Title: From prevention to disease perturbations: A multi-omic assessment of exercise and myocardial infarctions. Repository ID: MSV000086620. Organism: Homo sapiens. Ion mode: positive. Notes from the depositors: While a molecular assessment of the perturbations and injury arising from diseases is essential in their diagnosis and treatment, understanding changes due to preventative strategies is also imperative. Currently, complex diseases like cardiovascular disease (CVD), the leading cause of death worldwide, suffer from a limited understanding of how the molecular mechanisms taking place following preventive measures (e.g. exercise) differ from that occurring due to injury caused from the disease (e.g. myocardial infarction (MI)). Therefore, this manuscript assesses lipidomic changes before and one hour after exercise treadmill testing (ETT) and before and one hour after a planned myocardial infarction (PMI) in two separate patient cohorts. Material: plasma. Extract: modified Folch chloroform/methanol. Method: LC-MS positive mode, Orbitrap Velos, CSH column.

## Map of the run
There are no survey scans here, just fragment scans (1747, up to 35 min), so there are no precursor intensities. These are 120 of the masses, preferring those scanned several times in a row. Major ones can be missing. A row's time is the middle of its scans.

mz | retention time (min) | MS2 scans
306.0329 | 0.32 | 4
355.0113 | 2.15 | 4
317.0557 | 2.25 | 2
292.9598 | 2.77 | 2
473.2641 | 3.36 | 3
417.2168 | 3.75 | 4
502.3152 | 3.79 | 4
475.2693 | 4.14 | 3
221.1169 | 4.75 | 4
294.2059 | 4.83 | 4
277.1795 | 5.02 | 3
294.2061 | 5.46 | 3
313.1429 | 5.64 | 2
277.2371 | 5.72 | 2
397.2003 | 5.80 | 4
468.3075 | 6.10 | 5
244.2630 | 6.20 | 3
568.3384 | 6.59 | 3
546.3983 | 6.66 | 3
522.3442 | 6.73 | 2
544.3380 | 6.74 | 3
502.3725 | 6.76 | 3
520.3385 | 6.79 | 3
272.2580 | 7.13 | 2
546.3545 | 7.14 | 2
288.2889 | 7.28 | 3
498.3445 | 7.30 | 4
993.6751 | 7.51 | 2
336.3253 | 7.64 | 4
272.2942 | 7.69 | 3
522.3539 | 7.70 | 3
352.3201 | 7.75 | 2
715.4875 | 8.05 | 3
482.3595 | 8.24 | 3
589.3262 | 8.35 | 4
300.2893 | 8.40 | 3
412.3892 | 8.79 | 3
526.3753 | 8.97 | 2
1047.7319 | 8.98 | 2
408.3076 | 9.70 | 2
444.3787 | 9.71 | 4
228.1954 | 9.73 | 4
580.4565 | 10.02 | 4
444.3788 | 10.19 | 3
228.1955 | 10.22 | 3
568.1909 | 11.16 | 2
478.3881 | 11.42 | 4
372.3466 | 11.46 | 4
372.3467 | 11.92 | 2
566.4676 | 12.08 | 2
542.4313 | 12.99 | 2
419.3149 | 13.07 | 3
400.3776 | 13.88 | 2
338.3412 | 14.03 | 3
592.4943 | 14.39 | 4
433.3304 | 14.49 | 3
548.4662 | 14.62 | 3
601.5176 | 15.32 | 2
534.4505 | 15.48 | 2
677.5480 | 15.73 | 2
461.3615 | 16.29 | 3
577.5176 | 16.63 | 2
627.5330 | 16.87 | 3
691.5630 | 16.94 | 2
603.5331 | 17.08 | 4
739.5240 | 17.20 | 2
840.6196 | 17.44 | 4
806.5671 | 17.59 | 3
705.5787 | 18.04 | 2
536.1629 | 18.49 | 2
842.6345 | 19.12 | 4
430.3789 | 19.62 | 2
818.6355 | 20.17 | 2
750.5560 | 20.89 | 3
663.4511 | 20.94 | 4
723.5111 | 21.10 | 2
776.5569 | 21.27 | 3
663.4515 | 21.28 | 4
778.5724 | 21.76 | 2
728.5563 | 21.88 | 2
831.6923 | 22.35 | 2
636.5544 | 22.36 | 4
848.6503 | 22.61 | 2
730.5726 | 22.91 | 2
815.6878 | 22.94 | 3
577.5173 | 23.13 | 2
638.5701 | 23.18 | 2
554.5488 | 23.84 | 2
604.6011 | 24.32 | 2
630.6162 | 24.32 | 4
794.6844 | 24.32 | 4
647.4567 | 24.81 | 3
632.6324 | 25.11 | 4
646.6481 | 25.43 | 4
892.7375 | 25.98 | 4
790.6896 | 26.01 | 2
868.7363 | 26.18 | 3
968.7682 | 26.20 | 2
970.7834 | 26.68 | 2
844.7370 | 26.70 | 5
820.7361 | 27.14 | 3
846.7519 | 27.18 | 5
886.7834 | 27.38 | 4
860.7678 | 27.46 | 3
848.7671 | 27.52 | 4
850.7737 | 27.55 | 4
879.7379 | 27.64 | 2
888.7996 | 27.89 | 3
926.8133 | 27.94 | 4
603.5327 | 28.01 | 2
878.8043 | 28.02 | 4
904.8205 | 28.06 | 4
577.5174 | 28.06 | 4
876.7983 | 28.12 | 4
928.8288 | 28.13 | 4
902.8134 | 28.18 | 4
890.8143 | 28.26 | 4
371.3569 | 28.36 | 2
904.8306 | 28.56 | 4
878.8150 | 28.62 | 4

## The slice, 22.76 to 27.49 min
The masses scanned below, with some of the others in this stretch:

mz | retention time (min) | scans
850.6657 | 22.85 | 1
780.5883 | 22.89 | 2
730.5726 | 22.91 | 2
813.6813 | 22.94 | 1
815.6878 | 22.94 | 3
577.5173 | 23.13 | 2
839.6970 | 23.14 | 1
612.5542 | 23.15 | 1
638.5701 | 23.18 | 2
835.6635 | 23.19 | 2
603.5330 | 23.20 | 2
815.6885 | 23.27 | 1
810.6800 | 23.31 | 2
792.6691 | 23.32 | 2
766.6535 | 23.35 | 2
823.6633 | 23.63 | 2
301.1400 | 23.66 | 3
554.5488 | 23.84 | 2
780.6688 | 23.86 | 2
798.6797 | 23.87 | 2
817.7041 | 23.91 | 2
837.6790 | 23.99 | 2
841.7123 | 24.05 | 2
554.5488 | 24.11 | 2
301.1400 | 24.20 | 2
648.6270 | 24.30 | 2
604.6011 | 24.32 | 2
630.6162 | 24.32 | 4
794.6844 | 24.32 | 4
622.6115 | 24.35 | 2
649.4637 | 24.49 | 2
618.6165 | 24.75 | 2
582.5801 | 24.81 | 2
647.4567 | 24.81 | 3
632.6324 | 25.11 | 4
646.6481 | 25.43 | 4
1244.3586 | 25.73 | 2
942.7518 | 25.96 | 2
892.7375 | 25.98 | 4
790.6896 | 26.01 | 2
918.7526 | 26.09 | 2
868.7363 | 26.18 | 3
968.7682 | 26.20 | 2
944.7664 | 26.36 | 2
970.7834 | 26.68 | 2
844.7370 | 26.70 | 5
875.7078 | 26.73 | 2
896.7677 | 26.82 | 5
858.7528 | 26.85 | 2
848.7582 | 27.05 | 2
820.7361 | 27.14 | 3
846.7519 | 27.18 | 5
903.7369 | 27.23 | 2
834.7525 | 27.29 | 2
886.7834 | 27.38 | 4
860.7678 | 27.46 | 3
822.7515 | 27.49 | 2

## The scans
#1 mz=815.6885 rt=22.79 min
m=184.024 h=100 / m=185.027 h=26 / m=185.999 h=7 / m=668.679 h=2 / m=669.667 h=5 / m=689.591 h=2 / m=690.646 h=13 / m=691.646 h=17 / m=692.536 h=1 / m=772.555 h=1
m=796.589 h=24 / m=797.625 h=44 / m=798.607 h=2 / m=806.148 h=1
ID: Tentative composition C47H94N2O6P+. What was isolated is the M+2 isotope of that ion.

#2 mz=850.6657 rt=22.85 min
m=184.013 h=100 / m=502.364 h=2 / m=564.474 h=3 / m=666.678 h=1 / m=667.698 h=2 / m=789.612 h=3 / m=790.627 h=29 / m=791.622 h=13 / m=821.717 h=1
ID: Tentative composition C50H93NO7P+. This scan alone may not settle the call.

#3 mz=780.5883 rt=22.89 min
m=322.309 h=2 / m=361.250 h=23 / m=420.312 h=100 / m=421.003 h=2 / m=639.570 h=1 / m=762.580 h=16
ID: Tentative composition C45H83NO7P+. Likely class: Glycerophospholipids. This scan alone may not settle the call.
Peak assignments:
762.580: C45H81NO6P+
420.312: C25H42NO4+
361.250: C19H38O4P+

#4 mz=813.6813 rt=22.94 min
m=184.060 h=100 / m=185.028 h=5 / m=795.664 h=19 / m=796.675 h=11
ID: Tentative composition C47H94N2O6P+. This scan alone may not settle the call.

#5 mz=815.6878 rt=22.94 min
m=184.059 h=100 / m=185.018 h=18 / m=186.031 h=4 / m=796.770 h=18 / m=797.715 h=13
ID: Tentative composition C47H94N2O6P+. What was isolated is the M+2 isotope of that ion.

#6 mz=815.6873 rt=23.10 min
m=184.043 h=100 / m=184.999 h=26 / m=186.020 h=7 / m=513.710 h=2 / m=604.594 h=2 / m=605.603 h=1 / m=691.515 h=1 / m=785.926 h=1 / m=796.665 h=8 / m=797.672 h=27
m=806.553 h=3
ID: A weak lead: SM 42:2;O2, C47H93N2O6P, [M+H]+. What was isolated is the M+2 isotope of that ion.

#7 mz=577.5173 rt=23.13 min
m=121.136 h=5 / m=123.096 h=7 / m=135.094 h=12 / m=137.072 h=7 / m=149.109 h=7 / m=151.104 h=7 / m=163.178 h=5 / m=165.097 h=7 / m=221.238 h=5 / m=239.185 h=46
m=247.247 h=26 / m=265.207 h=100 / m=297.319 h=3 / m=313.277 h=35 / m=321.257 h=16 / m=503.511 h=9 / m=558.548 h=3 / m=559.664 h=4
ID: Tentative composition C37H69O4+. This scan alone may not settle the call. Some main peaks are unassigned, so the spectrum may be mixed.

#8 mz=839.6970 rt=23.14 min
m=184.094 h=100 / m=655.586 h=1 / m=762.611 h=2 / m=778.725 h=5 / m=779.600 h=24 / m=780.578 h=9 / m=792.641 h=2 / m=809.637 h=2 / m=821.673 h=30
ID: Tentative composition C49H96N2O6P+. This scan alone may not settle the call.

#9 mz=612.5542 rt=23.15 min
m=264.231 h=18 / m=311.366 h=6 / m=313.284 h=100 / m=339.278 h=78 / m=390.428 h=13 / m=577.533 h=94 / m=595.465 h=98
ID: Composition C37H74NO5+; not identified further.

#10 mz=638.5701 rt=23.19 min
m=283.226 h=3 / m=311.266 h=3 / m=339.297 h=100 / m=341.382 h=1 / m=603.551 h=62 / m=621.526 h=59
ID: Composition C39H76NO5+; not identified further. This scan alone may not settle the call. Some main peaks are unassigned, so the spectrum may be mixed.

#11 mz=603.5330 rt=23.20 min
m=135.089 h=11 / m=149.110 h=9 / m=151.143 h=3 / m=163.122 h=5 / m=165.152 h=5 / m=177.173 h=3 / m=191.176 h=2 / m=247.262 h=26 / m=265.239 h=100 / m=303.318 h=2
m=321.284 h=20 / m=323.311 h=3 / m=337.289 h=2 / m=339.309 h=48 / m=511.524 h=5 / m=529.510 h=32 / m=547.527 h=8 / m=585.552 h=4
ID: Tentative composition C39H71O4+. This scan alone may not settle the call. Some main peaks are unassigned, so the spectrum may be mixed.

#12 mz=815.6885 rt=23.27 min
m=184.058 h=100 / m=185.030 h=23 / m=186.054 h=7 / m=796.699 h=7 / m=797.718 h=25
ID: Tentative composition C47H94N2O6P+. What was isolated is the M+2 isotope of that ion.

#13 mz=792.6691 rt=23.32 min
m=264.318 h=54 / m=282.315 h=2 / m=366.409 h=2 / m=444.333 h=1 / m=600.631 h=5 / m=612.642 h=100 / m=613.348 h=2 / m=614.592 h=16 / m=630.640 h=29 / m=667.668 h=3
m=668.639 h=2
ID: A weak lead: HexCer 42:2;O2, C48H91NO8, [M+H-H2O]+. This scan alone may not settle the call.
Peak assignments:
612.642: C43H82N+

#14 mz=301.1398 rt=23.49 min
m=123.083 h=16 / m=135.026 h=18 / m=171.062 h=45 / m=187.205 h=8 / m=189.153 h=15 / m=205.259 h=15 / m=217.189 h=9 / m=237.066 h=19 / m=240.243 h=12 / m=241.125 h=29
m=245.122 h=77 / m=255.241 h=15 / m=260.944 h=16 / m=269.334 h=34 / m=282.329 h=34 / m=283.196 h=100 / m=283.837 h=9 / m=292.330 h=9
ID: Tentative composition C16H22NaO4+. This scan alone may not settle the call.

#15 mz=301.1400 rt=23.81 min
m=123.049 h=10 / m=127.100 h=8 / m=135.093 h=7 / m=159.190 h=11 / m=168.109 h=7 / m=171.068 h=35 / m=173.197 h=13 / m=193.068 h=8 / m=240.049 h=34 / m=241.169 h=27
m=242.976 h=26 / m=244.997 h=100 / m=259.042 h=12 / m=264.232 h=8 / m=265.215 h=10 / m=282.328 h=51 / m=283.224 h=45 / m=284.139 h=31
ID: Tentative composition C16H22NaO4+. This scan alone may not settle the call.

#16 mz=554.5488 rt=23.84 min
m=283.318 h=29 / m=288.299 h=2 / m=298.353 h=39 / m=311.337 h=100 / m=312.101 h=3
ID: Tentative composition C35H72NO3+. This scan alone may not settle the call.

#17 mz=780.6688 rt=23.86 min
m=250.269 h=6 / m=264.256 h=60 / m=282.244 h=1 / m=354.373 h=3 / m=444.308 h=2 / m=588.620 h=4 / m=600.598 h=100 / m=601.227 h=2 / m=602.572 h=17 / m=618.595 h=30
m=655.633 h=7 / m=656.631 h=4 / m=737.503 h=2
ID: Composition C47H90NO7+; not identified further. This scan alone may not settle the call.

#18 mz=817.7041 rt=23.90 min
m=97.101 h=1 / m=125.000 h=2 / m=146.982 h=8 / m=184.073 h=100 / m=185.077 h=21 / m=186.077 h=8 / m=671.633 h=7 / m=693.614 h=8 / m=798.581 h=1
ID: Tentative composition C47H96N2O6P+. What was isolated is the M+2 isotope of that ion.

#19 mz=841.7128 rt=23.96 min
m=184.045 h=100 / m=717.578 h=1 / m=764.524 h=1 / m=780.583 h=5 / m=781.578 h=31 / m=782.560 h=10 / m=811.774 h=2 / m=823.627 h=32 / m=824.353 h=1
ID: Composition C49H98N2O6P+; not identified further. This scan alone may not settle the call.

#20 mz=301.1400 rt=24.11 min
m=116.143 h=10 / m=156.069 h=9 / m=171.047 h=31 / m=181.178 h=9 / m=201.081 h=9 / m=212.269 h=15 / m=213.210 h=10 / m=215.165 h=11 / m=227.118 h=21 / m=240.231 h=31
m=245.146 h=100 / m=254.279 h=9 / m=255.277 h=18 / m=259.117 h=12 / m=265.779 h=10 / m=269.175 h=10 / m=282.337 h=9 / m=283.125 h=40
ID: Tentative composition C16H22NaO4+. This scan alone may not settle the call.

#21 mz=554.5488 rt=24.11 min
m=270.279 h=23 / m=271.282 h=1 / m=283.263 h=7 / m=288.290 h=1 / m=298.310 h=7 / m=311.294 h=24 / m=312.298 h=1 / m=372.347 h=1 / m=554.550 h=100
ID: Tentative composition C35H72NO3+. This scan alone may not settle the call.
Peak assignments:
554.550: precursor
311.294: C20H39O2+
298.310: C19H40NO+
283.263: C18H35O2+
270.279: C17H36NO+

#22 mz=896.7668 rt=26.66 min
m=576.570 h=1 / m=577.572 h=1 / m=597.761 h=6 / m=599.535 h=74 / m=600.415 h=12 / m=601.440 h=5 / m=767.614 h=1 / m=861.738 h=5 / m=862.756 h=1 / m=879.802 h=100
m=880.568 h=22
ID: Composition C57H102NO6+; not identified further. This scan alone may not settle the call. Some main peaks are unassigned, so the spectrum may be mixed.

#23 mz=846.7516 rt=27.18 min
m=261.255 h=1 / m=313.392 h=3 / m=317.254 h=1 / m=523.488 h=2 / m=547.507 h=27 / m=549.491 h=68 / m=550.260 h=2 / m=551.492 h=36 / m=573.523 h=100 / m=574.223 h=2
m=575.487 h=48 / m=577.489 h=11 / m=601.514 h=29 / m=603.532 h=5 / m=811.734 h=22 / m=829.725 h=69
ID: Tentative composition C53H100NO6+.
Peak assignments:
829.725: C53H97O6+
603.532: C39H71O4+
573.523: C38H69O3+
547.507: C36H67O3+

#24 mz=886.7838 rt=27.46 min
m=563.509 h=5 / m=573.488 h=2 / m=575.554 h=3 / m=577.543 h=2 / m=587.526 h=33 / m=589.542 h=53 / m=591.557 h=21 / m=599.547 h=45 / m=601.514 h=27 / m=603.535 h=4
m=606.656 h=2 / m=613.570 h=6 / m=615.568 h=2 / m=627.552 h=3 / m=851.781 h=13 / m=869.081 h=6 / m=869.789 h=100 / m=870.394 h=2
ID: Composition C56H104NO6+; not identified further. This scan alone may not settle the call.
Peak assignments:
603.535: C39H71O4+
587.526: C35H71O6+

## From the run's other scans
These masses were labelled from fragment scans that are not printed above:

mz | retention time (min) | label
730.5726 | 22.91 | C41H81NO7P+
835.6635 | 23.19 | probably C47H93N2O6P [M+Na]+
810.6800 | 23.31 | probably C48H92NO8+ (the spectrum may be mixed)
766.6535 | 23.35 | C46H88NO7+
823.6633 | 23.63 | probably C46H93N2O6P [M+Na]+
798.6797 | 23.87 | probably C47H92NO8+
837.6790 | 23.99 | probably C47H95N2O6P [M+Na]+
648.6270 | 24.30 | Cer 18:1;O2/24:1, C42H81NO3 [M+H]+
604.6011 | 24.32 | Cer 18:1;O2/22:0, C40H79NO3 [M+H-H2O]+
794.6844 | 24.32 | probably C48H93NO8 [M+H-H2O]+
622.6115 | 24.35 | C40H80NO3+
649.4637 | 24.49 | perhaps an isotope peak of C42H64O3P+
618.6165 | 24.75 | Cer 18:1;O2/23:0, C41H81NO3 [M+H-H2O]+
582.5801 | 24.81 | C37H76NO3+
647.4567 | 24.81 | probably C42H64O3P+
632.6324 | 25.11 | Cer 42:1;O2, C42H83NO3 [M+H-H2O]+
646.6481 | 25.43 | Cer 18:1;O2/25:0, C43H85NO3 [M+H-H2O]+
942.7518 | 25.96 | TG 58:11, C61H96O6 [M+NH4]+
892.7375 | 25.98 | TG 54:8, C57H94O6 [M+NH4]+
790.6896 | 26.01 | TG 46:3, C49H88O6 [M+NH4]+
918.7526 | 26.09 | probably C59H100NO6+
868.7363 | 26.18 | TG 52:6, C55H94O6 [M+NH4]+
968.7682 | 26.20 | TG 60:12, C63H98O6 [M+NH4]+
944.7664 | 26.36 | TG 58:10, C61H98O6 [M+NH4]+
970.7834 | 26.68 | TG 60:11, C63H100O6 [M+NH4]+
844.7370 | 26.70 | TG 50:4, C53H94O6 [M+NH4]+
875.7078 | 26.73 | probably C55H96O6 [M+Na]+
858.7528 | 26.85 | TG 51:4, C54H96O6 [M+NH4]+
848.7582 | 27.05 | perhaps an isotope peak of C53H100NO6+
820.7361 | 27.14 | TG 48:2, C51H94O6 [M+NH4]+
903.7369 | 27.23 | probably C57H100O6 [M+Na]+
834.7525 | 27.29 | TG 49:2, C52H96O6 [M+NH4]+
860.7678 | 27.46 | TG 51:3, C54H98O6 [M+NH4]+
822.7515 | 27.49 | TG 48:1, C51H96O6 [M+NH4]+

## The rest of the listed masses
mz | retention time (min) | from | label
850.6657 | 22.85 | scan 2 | tentatively C50H93NO7P+
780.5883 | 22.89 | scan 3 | tentatively C45H83NO7P+
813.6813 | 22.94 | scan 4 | tentatively C47H94N2O6P+
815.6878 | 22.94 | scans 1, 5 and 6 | perhaps an isotope peak of C47H94N2O6P+
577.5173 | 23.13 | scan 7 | tentatively C37H69O4+ (the spectrum may be mixed)
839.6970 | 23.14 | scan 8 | tentatively C49H96N2O6P+
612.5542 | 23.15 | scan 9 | probably C37H74NO5+
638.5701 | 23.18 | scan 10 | probably C39H76NO5+ (the spectrum may be mixed)
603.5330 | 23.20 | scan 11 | tentatively C39H71O4+ (the spectrum may be mixed)
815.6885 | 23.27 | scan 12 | perhaps an isotope peak of C47H94N2O6P+
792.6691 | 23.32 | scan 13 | tentatively HexCer 42:2;O2, C48H91NO8 [M+H-H2O]+
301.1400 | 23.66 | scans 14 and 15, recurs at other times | tentatively C16H22NaO4+ (perhaps background, or a peak's tail)
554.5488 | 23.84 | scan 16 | tentatively C35H72NO3+
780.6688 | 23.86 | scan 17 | probably C47H90NO7+
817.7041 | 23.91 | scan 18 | perhaps an isotope peak of C47H96N2O6P+
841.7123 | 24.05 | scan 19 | probably C49H98N2O6P+
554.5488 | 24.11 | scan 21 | tentatively C35H72NO3+
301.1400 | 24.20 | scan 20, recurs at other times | tentatively C16H22NaO4+ (perhaps background, or a peak's tail)
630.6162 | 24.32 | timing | probably [M+H-H2O]+ of the molecule that gives 648.6270 (Cer 18:1;O2/24:1)
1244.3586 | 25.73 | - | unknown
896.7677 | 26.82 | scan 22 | probably C57H102NO6+ (the spectrum may be mixed)
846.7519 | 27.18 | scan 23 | tentatively C53H100NO6+
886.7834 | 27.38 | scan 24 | probably C56H104NO6+

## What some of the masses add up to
- At 24.30 min, 2 masses probably come from one molecule, Cer 18:1;O2/24:1 (C42H81NO3): 648.6270 [M+H]+ and 630.6162 [M+H-H2O]+.